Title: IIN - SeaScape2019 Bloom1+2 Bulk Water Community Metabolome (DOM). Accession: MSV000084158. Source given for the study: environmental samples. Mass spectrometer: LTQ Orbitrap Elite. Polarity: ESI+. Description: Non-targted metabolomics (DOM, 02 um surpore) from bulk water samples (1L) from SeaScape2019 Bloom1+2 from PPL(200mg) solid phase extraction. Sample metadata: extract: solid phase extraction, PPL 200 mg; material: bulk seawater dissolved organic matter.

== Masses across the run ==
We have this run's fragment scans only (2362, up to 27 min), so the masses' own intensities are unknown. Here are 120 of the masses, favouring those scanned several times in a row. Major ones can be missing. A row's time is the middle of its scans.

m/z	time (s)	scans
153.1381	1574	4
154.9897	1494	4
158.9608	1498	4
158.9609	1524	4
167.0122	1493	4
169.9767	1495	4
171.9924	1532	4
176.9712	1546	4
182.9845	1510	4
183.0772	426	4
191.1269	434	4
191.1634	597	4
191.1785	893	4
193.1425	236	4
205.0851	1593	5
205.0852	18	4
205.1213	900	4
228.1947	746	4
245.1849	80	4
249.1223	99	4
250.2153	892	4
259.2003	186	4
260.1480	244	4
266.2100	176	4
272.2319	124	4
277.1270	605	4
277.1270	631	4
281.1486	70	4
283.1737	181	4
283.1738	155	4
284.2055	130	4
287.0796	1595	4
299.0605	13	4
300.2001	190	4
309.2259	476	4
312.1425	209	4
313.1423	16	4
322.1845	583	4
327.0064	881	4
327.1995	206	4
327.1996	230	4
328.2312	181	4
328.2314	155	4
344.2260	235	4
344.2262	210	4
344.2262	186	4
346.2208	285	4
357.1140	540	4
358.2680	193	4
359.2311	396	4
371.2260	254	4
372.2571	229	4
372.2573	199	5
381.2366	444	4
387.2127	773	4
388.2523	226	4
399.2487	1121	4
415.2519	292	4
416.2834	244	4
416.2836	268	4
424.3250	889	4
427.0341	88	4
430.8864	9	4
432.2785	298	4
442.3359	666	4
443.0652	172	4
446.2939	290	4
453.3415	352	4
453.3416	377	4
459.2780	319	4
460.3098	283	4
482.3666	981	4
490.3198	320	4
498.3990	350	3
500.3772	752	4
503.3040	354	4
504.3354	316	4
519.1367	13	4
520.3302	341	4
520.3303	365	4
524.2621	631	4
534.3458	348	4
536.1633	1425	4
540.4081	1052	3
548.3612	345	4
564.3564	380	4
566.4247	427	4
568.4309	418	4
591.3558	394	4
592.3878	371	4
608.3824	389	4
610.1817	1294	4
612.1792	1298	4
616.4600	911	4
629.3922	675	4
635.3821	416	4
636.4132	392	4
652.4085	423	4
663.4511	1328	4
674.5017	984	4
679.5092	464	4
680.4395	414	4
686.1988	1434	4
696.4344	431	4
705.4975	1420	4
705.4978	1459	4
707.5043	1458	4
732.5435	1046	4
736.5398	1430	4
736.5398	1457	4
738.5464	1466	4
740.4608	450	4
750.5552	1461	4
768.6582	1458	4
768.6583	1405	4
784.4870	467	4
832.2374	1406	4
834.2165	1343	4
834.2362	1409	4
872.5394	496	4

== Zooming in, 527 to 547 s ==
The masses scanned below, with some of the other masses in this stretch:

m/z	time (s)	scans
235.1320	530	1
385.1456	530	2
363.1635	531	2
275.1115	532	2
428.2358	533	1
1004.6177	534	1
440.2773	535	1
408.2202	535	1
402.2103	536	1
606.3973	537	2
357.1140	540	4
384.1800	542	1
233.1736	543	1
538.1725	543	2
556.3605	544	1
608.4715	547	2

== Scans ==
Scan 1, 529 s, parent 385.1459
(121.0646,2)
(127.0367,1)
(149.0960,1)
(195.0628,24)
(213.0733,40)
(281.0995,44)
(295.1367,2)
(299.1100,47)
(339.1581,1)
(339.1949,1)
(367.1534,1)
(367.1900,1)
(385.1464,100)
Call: Likely CC(O)CC(=O)OC(C)CC(=O)OC(C)CC(=O)OC(C)CC(=O)O (C16H26O9, [M+Na]+). Estimated probability 0.78.
Assigned peaks:
- 121.0646: C8H9O+
- 195.0628: C8H12NaO4+
- 213.0733: C8H14NaO5+
- 281.0995: C12H18NaO6+
- 299.1100: C12H20NaO7+
- 385.1464: C16H26NaO9+ (precursor)
Possible structures for C16H26O9 [M+Na]+ (probability):
- CC(O)CC(=O)OC(C)CC(=O)OC(C)CC(=O)OC(C)CC(=O)O, p=0.78
- other, p=0.22

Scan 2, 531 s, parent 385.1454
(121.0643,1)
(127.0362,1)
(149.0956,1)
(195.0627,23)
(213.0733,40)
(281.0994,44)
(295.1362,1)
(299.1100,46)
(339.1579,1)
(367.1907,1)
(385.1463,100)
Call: Likely CC(O)CC(=O)OC(C)CC(=O)OC(C)CC(=O)OC(C)CC(=O)O (C16H26O9, [M+Na]+). Estimated probability 0.78. Class: Carboxylic acids and derivatives.
Assigned peaks:
- 195.0627: C8H12NaO4+
- 213.0733: C8H14NaO5+
- 281.0994: C12H18NaO6+
- 299.1100: C12H20NaO7+
- 385.1463: C16H26NaO9+ (precursor)
Possible structures for C16H26O9 [M+Na]+ (probability):
- CC(O)CC(=O)OC(C)CC(=O)OC(C)CC(=O)OC(C)CC(=O)O, p=0.78
- other, p=0.22

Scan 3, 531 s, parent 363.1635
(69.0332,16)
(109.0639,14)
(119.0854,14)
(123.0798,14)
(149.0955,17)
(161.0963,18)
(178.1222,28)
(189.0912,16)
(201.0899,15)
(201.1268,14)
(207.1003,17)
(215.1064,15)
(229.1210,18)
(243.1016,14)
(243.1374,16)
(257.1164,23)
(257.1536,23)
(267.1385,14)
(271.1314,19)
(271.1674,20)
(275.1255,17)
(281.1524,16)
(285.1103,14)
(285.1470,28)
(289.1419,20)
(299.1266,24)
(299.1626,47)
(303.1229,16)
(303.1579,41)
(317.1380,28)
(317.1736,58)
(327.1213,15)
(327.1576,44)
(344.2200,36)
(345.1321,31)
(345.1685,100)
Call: Comes out with scan 1, and together they fit one molecule, C16H26O9, as [M+Na]+ there and [M+H]+ here. The ion is then C16H27O9+.

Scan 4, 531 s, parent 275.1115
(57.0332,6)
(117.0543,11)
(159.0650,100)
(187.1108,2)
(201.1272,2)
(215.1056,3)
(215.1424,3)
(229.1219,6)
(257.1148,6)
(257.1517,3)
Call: Ion formula probably C12H19O7+. Estimated probability 0.57.
Assigned peaks:
- 57.0332: C3H5O+
- 117.0543: C5H9O3+
- 159.0650: C7H11O4+
Possible structures for C12H18O7 [M+H]+ (probability):
- 2,3-diacetyloxypropyl 4-oxopentanoate, CC(=O)CCC(=O)OCC(COC(C)=O)OC(C)=O, p=0.09
- CC(=O)CCC(=O)OC(COC(C)=O)COC(C)=O (in silico), p=0.08
- other, p=0.83

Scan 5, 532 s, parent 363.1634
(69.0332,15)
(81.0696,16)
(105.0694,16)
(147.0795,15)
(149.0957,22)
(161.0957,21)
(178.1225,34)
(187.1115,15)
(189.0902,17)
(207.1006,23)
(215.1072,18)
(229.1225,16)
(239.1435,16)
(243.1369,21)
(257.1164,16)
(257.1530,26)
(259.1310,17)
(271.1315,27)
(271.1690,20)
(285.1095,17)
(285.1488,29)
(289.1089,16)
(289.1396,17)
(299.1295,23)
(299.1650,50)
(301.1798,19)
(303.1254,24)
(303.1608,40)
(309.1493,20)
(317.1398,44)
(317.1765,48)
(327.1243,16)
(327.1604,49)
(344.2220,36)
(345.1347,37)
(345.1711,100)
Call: Appears at about the same time as scan 1, and together they fit one molecule, C16H26O9, as [M+Na]+ there and [M+H]+ here. The ion is then C16H27O9+.

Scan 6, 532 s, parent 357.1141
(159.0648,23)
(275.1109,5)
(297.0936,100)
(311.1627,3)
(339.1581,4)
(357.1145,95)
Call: C14H22NaO9+; most likely C14H22O9 as [M+Na]+. No structure assigned. Estimated probability 0.99.
Assigned peaks:
- 159.0648: C7H11O4+
- 297.0936: C12H18NaO7+
- 357.1145: C14H22NaO9+ (precursor)
Possible structures for C14H22O9 [M+Na]+ (probability):
- [2-acetyloxy-3-(2,3-diacetyloxypropoxy)propyl] acetate, CC(=O)OCC(COCC(COC(C)=O)OC(C)=O)OC(C)=O, p=0.43
- CC(=O)OCC(COC(C)=O)OCC(COC(C)=O)OC(C)=O, p=0.13
- CC(=O)OCC(COC(C)=O)OC(COC(C)=O)COC(C)=O, p=0.09
- other, p=0.35

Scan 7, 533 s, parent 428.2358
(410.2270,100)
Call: Ion formula probably C23H37ClNO4+. The selected precursor is its M+2 isotope peak.

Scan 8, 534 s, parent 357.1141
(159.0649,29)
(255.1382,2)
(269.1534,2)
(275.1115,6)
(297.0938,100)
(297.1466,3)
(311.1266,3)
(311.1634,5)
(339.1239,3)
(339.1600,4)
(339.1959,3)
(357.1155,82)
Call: C14H22NaO9+; most likely C14H22O9 as [M+Na]+. No structure assigned. Estimated probability 0.95.
Assigned peaks:
- 159.0649: C7H11O4+
- 275.1115: C12H19O7+
- 297.0938: C12H18NaO7+
- 357.1155: C14H22NaO9+ (precursor)
Possible structures for C14H22O9 [M+Na]+ (probability):
- [2-acetyloxy-3-(2,3-diacetyloxypropoxy)propyl] acetate, CC(=O)OCC(COCC(COC(C)=O)OC(C)=O)OC(C)=O, p=0.43
- CC(=O)OCC(COC(C)=O)OCC(COC(C)=O)OC(C)=O, p=0.13
- CC(=O)OCC(COC(C)=O)OC(COC(C)=O)COC(C)=O, p=0.09
- other, p=0.35

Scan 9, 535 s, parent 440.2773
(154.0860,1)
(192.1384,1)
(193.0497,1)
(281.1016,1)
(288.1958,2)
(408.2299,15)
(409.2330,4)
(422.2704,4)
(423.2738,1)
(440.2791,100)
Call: Ion formula probably C27H38NO4+. Estimated probability 0.66.
Assigned peaks:
- 192.1384: C12H18NO+
- 288.1958: C18H26NO2+
- 408.2299: C26H32O4+•
- 440.2791: C27H38NO4+ (precursor)

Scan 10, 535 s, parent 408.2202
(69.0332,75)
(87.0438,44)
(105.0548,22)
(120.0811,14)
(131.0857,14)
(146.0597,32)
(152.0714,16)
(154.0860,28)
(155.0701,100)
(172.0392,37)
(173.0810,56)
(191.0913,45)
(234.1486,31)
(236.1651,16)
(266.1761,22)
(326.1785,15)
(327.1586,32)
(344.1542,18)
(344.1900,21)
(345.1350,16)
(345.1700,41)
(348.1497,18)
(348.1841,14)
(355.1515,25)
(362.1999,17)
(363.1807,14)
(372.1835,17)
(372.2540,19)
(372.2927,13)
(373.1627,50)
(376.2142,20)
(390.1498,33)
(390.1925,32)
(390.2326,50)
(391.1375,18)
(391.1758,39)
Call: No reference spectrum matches. Tentative formulas, best first: C18H34NO9+ 0.12. Small ions: 155.0701 C8H11O3+, 154.0860 C8H12NO2+, 131.0857 C10H11+, 105.0548 C4H9O3+, 87.0438 C4H7O2+, 69.0332 C4H5O+.

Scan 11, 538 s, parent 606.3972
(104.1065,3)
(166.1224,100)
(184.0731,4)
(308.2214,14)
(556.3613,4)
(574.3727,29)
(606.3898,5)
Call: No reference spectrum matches. Tentative formulas, best first: C34H56NO8+ 0.84. Under C34H56NO8+: fragment formulas: 574.3727 C33H52NO7+, 556.3613 C33H50NO6+, 308.2214 C18H30NO3+, 166.1224 C10H16NO+. Neutral losses: CH4O to 574.3727.

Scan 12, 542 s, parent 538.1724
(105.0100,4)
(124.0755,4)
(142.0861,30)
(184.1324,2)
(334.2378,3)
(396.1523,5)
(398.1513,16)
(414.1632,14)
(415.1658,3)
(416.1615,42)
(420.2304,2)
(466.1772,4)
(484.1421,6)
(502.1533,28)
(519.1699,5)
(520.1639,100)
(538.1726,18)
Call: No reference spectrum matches. No formula scored well. Neutral losses: H2O to 520.1639, 2 H2O to 502.1533. Small ions: 142.0861 C7H12NO2+.

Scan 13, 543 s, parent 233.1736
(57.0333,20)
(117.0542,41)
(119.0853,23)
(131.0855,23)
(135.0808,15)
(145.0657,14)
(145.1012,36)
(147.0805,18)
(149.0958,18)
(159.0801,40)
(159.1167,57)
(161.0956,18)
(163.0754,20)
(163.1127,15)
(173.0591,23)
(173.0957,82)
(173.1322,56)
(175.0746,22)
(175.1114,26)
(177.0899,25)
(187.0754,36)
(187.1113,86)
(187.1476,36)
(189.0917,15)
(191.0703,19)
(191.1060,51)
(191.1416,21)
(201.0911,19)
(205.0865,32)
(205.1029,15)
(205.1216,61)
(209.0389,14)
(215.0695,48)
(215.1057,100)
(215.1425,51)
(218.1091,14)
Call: Ion formula probably C12H25O4+. A better scan would help confirm this.

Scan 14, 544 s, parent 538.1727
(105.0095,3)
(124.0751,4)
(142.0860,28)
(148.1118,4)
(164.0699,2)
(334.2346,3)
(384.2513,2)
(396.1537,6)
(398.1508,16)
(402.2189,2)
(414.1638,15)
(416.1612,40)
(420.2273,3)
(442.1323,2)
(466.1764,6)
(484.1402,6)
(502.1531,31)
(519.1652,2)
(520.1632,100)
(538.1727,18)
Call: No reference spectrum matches. No formula scored well. Neutral losses: H2O to 520.1632, 2 H2O to 502.1531. Small ions: 142.0860 C7H12NO2+.

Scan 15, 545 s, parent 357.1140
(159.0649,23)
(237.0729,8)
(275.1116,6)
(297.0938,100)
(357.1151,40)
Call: C14H22NaO9+; most likely C14H22O9 as [M+Na]+. No structure assigned. Estimated probability 1.00.
Assigned peaks:
- 159.0649: C7H11O4+
- 237.0729: C10H14NaO5+
- 275.1116: C12H19O7+
- 297.0938: C12H18NaO7+
- 357.1151: C14H22NaO9+ (precursor)
Possible structures for C14H22O9 [M+Na]+ (probability):
- [2-acetyloxy-3-(2,3-diacetyloxypropoxy)propyl] acetate, CC(=O)OCC(COCC(COC(C)=O)OC(C)=O)OC(C)=O, p=0.43
- CC(=O)OCC(COC(C)=O)OCC(COC(C)=O)OC(C)=O, p=0.13
- CC(=O)OCC(COC(C)=O)OC(COC(C)=O)COC(C)=O, p=0.09
- other, p=0.35

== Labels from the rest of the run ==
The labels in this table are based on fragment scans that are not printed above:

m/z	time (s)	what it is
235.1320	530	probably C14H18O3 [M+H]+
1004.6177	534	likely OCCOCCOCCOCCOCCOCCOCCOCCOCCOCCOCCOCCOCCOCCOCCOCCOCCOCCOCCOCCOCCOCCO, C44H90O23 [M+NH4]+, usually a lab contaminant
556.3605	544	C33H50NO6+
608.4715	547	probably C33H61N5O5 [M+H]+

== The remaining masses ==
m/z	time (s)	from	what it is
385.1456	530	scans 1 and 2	likely CC(O)CC(=O)OC(C)CC(=O)OC(C)CC(=O)OC(C)CC(=O)O, C16H26O9 [M+Na]+
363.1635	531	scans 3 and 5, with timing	probably [M+H]+ of the molecule that gives 385.1456 (C16H26O9)
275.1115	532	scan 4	tentatively C12H19O7+
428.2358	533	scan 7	perhaps an isotope peak of C23H37ClNO4+
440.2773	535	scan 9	tentatively C27H38NO4+
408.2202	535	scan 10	no label
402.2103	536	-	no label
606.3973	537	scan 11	no label
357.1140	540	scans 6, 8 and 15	probably C14H22O9 [M+Na]+
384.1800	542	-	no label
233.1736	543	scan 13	tentatively C12H25O4+
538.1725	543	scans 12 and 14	no label

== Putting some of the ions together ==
- At 530 s, 2 masses probably come from one molecule, likely CC(O)CC(=O)OC(C)CC(=O)OC(C)CC(=O)OC(C)CC(=O)O (C16H26O9): 385.1456 [M+Na]+ and 363.1635 [M+H]+.